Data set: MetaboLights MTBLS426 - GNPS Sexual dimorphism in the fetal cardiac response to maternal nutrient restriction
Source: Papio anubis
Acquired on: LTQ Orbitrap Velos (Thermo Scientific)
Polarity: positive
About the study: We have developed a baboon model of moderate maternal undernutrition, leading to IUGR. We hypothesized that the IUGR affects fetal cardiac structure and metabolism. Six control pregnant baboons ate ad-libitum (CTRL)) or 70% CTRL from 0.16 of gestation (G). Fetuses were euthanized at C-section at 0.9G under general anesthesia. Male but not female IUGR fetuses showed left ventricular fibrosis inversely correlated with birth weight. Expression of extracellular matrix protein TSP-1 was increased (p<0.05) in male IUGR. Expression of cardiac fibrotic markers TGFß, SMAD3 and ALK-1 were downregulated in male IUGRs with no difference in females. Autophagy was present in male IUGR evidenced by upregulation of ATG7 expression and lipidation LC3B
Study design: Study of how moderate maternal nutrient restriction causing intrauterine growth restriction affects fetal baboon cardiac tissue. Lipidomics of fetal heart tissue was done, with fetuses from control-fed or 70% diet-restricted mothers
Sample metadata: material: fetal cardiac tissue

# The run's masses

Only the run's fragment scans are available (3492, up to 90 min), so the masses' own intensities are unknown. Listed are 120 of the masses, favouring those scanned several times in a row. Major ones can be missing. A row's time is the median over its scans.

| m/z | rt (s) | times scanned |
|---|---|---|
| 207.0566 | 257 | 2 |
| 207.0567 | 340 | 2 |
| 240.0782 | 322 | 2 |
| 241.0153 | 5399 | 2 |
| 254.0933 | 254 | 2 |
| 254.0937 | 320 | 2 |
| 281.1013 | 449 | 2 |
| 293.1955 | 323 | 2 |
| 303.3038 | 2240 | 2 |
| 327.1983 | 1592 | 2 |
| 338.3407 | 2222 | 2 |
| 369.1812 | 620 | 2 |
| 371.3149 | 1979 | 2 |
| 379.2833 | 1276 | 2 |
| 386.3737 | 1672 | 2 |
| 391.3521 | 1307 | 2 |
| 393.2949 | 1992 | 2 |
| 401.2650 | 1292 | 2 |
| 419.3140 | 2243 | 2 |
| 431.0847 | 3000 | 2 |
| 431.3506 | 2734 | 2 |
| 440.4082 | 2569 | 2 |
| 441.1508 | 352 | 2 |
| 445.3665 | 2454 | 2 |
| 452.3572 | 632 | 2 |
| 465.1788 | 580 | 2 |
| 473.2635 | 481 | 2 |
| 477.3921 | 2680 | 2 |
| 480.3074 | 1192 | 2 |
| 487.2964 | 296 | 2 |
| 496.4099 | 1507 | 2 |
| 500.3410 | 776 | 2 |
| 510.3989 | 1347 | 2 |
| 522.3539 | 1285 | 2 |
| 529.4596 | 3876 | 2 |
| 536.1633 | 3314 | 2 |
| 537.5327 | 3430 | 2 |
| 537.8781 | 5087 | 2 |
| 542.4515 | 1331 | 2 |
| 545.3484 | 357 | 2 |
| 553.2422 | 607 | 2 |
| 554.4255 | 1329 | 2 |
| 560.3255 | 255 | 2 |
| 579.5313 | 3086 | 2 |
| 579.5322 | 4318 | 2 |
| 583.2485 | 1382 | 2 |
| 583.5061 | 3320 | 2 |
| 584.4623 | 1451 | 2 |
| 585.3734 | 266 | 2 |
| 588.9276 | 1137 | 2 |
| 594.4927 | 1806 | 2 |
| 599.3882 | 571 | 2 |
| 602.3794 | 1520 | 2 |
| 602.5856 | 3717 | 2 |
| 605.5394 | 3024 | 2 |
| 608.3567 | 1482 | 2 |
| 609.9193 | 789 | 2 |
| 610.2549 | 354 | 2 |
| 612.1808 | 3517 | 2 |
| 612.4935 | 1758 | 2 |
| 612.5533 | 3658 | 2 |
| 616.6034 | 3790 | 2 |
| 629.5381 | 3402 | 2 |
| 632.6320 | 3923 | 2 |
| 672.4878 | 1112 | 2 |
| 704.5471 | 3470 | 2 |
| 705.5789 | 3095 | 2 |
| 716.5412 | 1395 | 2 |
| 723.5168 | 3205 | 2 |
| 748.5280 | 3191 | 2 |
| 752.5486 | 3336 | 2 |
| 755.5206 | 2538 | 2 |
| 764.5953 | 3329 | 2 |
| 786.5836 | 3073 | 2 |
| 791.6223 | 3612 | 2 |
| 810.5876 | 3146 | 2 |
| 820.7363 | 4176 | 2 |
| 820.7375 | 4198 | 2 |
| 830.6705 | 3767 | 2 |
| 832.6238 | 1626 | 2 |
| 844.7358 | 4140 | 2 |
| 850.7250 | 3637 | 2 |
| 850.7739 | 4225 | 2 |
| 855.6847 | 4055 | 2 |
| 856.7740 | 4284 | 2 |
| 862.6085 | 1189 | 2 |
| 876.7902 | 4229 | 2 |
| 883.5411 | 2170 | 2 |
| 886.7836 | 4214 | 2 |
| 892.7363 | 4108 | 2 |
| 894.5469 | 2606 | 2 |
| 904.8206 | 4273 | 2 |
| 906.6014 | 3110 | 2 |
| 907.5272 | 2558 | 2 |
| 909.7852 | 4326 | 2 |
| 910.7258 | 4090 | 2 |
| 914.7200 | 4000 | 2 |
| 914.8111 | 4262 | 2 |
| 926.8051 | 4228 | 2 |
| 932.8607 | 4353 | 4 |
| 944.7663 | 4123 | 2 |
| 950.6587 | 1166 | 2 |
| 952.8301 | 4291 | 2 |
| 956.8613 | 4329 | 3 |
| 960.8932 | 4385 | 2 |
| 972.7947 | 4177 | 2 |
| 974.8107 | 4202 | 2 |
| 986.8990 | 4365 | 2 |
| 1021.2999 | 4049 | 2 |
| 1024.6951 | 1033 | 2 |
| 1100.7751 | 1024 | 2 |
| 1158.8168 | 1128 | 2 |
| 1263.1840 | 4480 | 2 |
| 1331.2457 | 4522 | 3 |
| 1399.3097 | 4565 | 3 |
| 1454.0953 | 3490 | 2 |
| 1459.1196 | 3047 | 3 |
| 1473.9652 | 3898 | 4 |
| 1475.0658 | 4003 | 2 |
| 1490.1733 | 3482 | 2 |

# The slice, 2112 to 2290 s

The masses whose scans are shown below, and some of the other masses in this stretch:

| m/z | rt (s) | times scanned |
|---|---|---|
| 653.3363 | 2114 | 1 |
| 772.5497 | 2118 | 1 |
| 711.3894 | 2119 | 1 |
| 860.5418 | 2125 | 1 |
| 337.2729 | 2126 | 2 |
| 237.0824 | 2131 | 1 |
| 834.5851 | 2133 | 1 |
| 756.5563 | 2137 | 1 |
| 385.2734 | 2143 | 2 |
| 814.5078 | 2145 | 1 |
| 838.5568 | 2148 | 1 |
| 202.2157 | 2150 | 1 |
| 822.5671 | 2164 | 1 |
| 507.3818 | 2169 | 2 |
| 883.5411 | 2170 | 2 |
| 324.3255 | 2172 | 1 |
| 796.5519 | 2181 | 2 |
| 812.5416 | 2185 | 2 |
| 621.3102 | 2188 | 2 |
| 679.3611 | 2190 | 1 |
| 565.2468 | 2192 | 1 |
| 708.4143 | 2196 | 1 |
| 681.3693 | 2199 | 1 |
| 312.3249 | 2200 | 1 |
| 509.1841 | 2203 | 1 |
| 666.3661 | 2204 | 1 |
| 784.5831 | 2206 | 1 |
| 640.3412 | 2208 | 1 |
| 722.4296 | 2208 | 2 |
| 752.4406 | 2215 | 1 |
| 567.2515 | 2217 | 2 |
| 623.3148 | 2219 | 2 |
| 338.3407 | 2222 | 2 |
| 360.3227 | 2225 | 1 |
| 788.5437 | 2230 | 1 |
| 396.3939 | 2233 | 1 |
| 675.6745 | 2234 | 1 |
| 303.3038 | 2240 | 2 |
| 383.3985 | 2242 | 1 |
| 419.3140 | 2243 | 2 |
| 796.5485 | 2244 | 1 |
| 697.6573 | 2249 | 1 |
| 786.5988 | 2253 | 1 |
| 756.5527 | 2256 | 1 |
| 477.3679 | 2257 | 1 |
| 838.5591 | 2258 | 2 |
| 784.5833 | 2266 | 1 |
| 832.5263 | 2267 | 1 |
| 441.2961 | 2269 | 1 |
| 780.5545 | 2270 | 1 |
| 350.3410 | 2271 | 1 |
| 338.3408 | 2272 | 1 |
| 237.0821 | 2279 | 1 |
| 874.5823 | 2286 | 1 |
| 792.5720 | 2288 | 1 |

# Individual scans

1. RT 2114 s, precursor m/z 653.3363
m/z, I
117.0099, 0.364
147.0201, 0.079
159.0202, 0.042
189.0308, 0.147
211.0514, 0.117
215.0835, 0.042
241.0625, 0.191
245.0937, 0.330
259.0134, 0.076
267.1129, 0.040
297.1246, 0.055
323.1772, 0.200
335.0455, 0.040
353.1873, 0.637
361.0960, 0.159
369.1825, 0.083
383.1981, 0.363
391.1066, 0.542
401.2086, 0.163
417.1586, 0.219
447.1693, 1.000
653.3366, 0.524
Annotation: Ion formula probably C34H55O8P2+. Confidence 0.57.
Assigned peaks: 653.3366: precursor | 447.1693: C20H33O7P2+ | 417.1586: C19H31O6P2+ | 391.1066: C16H25O7P2+ | 383.1981: C20H32O5P+ | 369.1825: C19H30O5P+ | 361.0960: C15H23O6P2+ | 297.1246: C15H22O4P+ | 245.0937: C11H18O4P+ | 241.0625: C11H14O4P+ | 215.0835: C10H16O3P+ | 211.0514: C10H12O3P+ | 189.0308: C7H10O4P+ | 159.0202: C6H8O3P+ | 147.0201: C5H8O3P+

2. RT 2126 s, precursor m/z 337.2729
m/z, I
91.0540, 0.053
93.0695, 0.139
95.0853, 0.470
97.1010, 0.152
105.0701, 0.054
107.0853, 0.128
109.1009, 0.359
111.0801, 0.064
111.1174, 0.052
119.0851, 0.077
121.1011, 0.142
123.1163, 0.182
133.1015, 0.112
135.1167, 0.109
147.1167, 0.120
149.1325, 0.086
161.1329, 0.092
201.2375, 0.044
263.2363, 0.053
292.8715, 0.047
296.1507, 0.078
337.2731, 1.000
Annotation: Tentatively the lipid MG 18:2 (C21H38O4, [M+H-H2O]+). Confidence 0.69.
Assigned peaks: 337.2731: precursor | 263.2363: C18H31O+ (loss of C3H6O2) | 161.1329: C12H17+ | 149.1325: C11H17+ | 147.1167: C11H15+ | 135.1167: C10H15+ | 133.1015: C10H13+ | 123.1163: C9H15+ | 121.1011: C9H13+ | 119.0851: C9H11+ | 111.1174: C8H15+ | 111.0801: C7H11O+ | 109.1009: C8H13+ | 107.0853: C8H11+ | 105.0701: C8H9+ | 97.1010: C7H13+ | 95.0853: C7H11+ | 93.0695: C7H9+ | 91.0540: C7H7+

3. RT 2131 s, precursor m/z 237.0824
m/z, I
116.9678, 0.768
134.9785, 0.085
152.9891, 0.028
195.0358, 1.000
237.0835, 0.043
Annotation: Likely inorganic or metal-containing ion. Confidence 0.93.

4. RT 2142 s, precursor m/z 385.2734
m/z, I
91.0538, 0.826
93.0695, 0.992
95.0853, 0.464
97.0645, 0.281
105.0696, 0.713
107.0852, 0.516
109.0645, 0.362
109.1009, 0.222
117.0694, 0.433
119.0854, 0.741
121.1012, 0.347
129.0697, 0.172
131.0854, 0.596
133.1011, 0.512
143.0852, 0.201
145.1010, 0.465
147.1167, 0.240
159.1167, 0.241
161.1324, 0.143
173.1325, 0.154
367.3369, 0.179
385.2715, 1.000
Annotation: Ion formula C25H37O3+; adduct and structure open. Confidence 1.00.
Assigned peaks: 385.2715: precursor | 173.1325: C13H17+ | 161.1324: C12H17+ | 159.1167: C12H15+ | 147.1167: C11H15+ | 145.1010: C11H13+ | 143.0852: C11H11+ | 133.1011: C10H13+ | 131.0854: C10H11+ | 129.0697: C10H9+ | 121.1012: C9H13+ | 119.0854: C9H11+ | 117.0694: C9H9+ | 109.1009: C8H13+ | 109.0645: C7H9O+ | 107.0852: C8H11+ | 105.0696: C8H9+ | 97.0645: C6H9O+ | 95.0853: C7H11+ | 93.0695: C7H9+ | 91.0538: C7H7+

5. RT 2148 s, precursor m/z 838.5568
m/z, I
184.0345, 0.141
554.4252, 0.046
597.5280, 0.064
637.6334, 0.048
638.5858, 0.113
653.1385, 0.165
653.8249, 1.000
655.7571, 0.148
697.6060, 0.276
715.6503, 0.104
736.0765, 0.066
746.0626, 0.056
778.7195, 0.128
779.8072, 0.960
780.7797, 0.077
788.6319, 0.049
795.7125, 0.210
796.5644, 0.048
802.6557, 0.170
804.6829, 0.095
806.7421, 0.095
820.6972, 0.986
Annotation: Ion formula probably C46H81NO10P+. Some main peaks are unassigned, so the spectrum may be mixed.

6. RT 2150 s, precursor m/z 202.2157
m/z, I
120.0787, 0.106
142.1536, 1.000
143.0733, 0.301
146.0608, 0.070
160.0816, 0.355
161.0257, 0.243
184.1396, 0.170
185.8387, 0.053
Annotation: Ion formula probably C12H28NO+. Some main peaks are unassigned, so the spectrum may be mixed.

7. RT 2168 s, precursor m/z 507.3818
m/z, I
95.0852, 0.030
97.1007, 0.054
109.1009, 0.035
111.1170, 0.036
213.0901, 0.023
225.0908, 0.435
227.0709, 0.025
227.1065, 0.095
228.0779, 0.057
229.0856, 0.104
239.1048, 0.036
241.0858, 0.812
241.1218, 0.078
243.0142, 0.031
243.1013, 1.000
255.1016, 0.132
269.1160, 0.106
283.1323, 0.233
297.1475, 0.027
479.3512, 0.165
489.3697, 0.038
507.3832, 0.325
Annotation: Formula candidates: C34H51O3+ 0.86; C26H55N2O5S+ 0.11. Top candidate: [M+H]+ of C34H50O3. Under C34H51O3+: assigned ions: 479.3512 C32H47O3+, 283.1323 C18H19O3+, 269.1160 C17H17O3+, 255.1016 C16H15O3+, 243.1013 C15H15O3+, 241.1218 C16H17O2+, 241.0858 C15H13O3+, 229.0856 C14H13O3+, 227.1065 C15H15O2+, 225.0908 C15H13O2+, 97.1007 C7H13+. Neutral losses: C2H4 to 479.3512.

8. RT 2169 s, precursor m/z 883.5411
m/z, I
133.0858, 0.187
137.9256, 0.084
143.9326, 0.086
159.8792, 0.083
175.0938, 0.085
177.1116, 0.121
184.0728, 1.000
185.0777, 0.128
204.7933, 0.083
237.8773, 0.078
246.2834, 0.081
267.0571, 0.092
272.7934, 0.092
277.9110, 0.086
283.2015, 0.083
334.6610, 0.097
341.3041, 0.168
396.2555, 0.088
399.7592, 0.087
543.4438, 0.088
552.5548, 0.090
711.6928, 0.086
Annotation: Ion formula probably C46H80N2O12P+. Confidence 0.53.
Assigned peaks: 341.3041: C21H41O3+ | 184.0728: C5H15NO4P+

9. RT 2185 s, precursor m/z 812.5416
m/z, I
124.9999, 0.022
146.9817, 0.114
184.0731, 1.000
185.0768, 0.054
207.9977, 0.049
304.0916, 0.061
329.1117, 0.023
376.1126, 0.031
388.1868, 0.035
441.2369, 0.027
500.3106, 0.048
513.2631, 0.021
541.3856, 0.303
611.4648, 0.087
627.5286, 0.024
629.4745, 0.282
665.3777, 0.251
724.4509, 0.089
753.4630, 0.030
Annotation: Ion formula probably C44H79NO10P+. This spectrum alone may not be enough to confirm it. Confidence 0.58.
Assigned peaks: 724.4509: C39H67NO9P+ (loss of C5H12O) | 500.3106: C26H47NO6P+ | 184.0731: C5H15NO4P+

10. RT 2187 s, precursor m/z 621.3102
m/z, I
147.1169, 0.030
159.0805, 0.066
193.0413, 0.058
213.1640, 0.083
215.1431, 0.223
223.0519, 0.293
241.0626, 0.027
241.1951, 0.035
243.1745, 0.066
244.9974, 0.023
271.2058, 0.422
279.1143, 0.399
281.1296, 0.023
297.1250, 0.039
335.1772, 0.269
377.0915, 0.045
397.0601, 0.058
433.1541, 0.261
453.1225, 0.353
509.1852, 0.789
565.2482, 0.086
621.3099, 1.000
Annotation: C33H51O7P2+; most likely C33H50O7P2 as [M+H]+. No structure assigned. Confidence 0.96. Likely class: Benzene and substituted derivatives.
Assigned peaks: 621.3099: precursor | 565.2482: C29H43O7P2+ (loss of C4H8) | 509.1852: C25H35O7P2+ | 453.1225: C21H27O7P2+ | 433.1541: C19H31O7P2+ | 397.0601: C17H19O7P2+ | 377.0915: C15H23O7P2+ | 279.1143: C15H20O3P+ | 271.2058: C19H27O+ | 243.1745: C17H23O+ | 241.1951: C18H25+ | 223.0519: C11H12O3P+ | 215.1431: C15H19O+ | 213.1640: C16H21+ | 159.0805: C11H11O+

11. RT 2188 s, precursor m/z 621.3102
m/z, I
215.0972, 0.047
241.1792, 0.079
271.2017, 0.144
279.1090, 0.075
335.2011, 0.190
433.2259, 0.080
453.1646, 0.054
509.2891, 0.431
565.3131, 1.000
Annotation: Ion formula C33H51O7P2+; adduct and structure open. A better scan would help confirm this. Some main peaks are unassigned, so the spectrum may be mixed.

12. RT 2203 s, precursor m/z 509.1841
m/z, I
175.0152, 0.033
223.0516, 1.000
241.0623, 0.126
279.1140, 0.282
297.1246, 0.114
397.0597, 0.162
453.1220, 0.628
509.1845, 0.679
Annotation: Likely metal adduct ion. Confidence 0.66.

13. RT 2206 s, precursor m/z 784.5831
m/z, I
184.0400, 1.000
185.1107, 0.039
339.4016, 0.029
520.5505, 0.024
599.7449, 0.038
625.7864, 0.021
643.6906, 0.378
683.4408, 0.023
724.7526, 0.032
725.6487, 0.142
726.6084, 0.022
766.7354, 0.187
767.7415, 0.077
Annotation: C44H83NO8P+; most likely C44H82NO8P as [M+H]+. No structure assigned. Confidence 0.74.
Assigned peaks: 184.0400: C11H6NO2+

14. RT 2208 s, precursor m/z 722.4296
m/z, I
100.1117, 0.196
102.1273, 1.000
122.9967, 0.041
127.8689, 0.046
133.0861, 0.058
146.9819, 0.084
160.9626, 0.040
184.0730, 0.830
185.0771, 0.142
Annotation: Fragments with one fitting formula: 133.0861 C6H13O3+, 102.1273 C6H16N+, 100.1117 C6H14N+.

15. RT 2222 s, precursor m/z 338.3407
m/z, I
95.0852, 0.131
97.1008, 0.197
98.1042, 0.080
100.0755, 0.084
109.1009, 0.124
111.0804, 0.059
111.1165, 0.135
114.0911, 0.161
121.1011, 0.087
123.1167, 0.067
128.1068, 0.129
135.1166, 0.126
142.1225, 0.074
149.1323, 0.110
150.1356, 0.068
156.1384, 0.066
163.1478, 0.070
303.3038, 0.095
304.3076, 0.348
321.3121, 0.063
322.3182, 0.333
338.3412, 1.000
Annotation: Ion formula C22H44NO+; adduct and structure open. Confidence 0.92.
Assigned peaks: 338.3412: precursor | 303.3038: C22H39+ (loss of H2O + NH3) | 163.1478: C12H19+ | 156.1384: C9H18NO+ | 149.1323: C11H17+ | 142.1225: C8H16NO+ | 135.1166: C10H15+ | 128.1068: C7H14NO+ | 123.1167: C9H15+ | 121.1011: C9H13+ | 114.0911: C6H12NO+ | 111.1165: C8H15+ | 111.0804: C7H11O+ | 109.1009: C8H13+ | 100.0755: C5H10NO+ | 97.1008: C7H13+ | 95.0852: C7H11+

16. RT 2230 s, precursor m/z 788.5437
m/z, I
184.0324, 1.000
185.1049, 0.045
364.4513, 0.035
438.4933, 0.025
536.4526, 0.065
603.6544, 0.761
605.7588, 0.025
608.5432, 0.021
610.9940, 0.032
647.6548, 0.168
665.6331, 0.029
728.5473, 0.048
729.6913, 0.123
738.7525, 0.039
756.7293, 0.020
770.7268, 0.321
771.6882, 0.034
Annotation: Ion formula probably C42H79NO10P+. A better scan would help confirm this. Some main peaks are unassigned, so the spectrum may be mixed.

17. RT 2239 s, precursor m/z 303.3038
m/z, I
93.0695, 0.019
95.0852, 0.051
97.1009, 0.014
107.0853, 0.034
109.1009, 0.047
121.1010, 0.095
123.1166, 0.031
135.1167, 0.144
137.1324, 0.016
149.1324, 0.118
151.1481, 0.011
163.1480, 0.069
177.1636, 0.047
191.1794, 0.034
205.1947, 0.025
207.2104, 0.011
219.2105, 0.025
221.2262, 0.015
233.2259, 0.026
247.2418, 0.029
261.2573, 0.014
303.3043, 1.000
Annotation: Ion formula C22H39+; adduct and structure open. Confidence 1.00.
Assigned peaks: 303.3043: precursor | 261.2573: C19H33+ (loss of C3H6) | 247.2418: C18H31+ (loss of C4H8) | 233.2259: C17H29+ (loss of C5H10) | 221.2262: C16H29+ (loss of C6H10) | 219.2105: C16H27+ (loss of C6H12) | 207.2104: C15H27+ (loss of C7H12) | 205.1947: C15H25+ (loss of C7H14) | 191.1794: C14H23+ | 177.1636: C13H21+ | 163.1480: C12H19+ | 151.1481: C11H19+ | 149.1324: C11H17+ | 137.1324: C10H17+ | 135.1167: C10H15+ | 123.1166: C9H15+ | 121.1010: C9H13+ | 109.1009: C8H13+ | 107.0853: C8H11+ | 97.1009: C7H13+ | 95.0852: C7H11+ | 93.0695: C7H9+
Ranked candidates for C22H38 [M+H]+: 0.11 CCC=CCC=CCC=CCC=CCCCCCCCCC (in silico) | 0.89 not listed

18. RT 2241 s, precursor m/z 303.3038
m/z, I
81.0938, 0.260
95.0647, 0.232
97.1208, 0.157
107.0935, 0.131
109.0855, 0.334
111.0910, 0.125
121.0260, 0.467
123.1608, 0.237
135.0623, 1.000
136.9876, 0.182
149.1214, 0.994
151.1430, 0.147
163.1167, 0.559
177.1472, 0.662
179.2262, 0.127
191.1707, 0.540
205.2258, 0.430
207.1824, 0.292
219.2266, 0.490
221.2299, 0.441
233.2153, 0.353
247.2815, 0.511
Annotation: Ion formula C22H39+; adduct and structure open. A better scan would help confirm this. Some main peaks are unassigned, so the spectrum may be mixed.

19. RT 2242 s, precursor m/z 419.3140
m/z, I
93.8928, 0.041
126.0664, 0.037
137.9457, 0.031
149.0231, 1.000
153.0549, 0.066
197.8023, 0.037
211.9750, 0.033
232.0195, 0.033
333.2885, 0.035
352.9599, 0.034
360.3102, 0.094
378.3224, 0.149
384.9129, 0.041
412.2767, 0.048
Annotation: Ion formula probably C26H43O4+. Confidence 0.90.
Assigned peaks: 153.0549: C8H9O3+ | 149.0231: C8H5O3+

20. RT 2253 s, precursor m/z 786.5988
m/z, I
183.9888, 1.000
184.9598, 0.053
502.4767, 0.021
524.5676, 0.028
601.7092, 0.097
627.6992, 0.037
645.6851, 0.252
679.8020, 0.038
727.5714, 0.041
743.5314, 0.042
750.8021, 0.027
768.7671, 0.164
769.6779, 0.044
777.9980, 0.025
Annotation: Ion formula probably C44H85NO8P+.

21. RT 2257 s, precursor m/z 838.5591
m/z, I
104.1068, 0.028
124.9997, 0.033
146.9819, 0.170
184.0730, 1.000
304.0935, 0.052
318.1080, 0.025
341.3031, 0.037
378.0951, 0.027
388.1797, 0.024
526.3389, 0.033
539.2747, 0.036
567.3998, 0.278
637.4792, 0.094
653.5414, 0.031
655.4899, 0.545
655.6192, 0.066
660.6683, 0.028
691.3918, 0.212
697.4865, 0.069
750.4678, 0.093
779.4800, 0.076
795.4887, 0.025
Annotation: Tentatively CCCCCCCCC=CCC=CC=CC(O)CCCC(=O)OCC(COP(=O)([O-])OCC[N+](C)(C)C)OC(=O)CCCCCCCCc1oc(CCC)c(C)c1C or a related isomer (C46H80NO10P, [M+H]+). Confidence 0.50.
Assigned peaks: 779.4800: C43H72O10P+ (loss of C3H9N) | 750.4678: C41H69NO9P+ (loss of C5H12O) | 304.0935: C12H19NO6P+ | 184.0730: C5H15NO4P+

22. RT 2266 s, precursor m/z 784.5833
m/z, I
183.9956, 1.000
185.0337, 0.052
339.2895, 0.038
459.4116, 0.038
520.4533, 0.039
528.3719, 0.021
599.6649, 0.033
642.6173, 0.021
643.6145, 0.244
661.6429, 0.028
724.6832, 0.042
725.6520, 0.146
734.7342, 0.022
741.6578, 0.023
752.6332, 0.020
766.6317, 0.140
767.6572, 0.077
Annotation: Probably PS O-38:2, C44H84NO9P, as [M+H-H2O]+. Confidence 0.73.

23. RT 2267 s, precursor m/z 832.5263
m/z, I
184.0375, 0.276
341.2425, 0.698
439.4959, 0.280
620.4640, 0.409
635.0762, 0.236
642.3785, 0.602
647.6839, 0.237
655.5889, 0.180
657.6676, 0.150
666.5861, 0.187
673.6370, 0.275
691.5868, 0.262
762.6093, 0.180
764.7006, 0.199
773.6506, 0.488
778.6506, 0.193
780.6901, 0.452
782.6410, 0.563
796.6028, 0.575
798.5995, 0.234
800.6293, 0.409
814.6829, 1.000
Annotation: Ion formula probably C43H79NO12P+. A better scan would help confirm this. Some main peaks are unassigned, so the spectrum may be mixed.

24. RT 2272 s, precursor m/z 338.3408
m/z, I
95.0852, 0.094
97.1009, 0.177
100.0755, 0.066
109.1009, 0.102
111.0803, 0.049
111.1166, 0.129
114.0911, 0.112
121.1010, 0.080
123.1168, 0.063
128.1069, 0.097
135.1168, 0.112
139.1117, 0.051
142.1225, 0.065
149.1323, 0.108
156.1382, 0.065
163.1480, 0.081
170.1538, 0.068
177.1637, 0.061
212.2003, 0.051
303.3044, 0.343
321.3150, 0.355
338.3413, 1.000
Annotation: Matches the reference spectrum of FA 22:1 amide: C22H43NO, ion [M+H]+.
Assigned peaks: 338.3413: precursor | 321.3150: C22H41O+ (loss of NH3) | 303.3044: C22H39+ (loss of H2O + NH3) | 212.2003: C13H26NO+ | 177.1637: C13H21+ | 170.1538: C10H20NO+ | 163.1480: C12H19+ | 156.1382: C9H18NO+ | 149.1323: C11H17+ | 142.1225: C8H16NO+ | 139.1117: C9H15O+ | 135.1168: C10H15+ | 128.1069: C7H14NO+ | 123.1168: C9H15+ | 121.1010: C9H13+ | 114.0911: C6H12NO+ | 111.1166: C8H15+ | 109.1009: C8H13+ | 97.1009: C7H13+

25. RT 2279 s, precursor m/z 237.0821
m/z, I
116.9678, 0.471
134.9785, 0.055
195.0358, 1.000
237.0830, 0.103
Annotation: Likely inorganic or metal-containing ion. Confidence 0.93.

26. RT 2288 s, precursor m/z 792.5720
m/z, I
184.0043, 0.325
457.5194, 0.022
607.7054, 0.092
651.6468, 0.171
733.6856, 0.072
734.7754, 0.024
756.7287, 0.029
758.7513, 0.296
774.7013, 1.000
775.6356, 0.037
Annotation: Ion formula probably C42H83NO10P+. Some main peaks are unassigned, so the spectrum may be mixed.

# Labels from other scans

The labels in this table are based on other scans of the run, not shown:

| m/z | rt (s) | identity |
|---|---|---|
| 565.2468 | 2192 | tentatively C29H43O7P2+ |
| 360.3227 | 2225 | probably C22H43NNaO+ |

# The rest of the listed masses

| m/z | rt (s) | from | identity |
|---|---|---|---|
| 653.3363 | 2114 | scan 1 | tentatively C34H55O8P2+ |
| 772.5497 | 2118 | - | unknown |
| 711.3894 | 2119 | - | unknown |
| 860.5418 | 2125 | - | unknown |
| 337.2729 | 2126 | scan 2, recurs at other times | tentatively MG 18:2, C21H38O4 [M+H-H2O]+ (perhaps background, or a peak's tail) |
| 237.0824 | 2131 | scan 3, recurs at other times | probably an inorganic or metal-containing ion (perhaps background, or a peak's tail) |
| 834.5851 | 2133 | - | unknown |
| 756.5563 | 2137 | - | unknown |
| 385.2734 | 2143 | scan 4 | C25H37O3+ |
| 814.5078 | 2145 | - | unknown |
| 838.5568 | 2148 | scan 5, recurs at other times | tentatively C46H81NO10P+ (the spectrum may be mixed) (perhaps background, or a peak's tail) |
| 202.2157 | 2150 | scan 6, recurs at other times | tentatively C12H28NO+ (the spectrum may be mixed) (perhaps background, or a peak's tail) |
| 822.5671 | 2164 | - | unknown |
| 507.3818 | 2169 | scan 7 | unknown |
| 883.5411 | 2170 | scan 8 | tentatively C46H80N2O12P+ |
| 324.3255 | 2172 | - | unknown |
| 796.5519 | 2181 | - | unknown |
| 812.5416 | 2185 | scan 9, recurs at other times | tentatively C44H79NO10P+ (perhaps background, or a peak's tail) |
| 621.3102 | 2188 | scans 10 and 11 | probably C33H50O7P2 [M+H]+ |
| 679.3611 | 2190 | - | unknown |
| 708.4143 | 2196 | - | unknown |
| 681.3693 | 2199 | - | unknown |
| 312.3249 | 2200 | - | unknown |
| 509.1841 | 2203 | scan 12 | probably a metal adduct ion |
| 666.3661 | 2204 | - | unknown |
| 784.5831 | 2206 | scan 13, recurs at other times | probably C44H82NO8P [M+H]+ (perhaps background, or a peak's tail) |
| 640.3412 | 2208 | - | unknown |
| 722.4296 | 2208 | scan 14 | unknown |
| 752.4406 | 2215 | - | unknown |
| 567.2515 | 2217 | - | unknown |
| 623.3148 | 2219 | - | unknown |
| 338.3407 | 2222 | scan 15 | C22H44NO+ |
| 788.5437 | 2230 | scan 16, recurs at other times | tentatively C42H79NO10P+ (the spectrum may be mixed) (perhaps background, or a peak's tail) |
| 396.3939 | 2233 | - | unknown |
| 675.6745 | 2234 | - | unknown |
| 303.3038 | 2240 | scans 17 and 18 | C22H39+ |
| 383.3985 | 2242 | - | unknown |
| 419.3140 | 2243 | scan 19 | tentatively C26H43O4+ |
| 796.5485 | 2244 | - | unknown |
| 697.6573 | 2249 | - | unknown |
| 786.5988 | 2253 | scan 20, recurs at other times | tentatively C44H85NO8P+ (perhaps background, or a peak's tail) |
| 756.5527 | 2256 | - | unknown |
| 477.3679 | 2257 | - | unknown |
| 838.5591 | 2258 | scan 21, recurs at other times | tentatively CCCCCCCCC=CCC=CC=CC(O)CCCC(=O)OCC(COP(=O)([O-])OCC[N+](C)(C)C)OC(=O)CCCCCCCCc1oc(CCC)c(C)c1C or an isomer, C46H80NO10P [M+H]+ (perhaps background, or a peak's tail) |
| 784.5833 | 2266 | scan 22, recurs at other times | likely PS O-38:2, C44H84NO9P [M+H-H2O]+ (perhaps background, or a peak's tail) |
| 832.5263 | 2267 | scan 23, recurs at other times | tentatively C43H79NO12P+ (the spectrum may be mixed) (perhaps background, or a peak's tail) |
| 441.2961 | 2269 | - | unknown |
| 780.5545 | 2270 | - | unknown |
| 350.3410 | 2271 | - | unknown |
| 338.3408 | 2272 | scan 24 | putatively FA 22:1 amide, C22H43NO [M+H]+, usually a lab contaminant |
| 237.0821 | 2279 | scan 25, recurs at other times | probably an inorganic or metal-containing ion (perhaps background, or a peak's tail) |
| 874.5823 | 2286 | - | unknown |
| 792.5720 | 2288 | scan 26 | tentatively C42H83NO10P+ (the spectrum may be mixed) |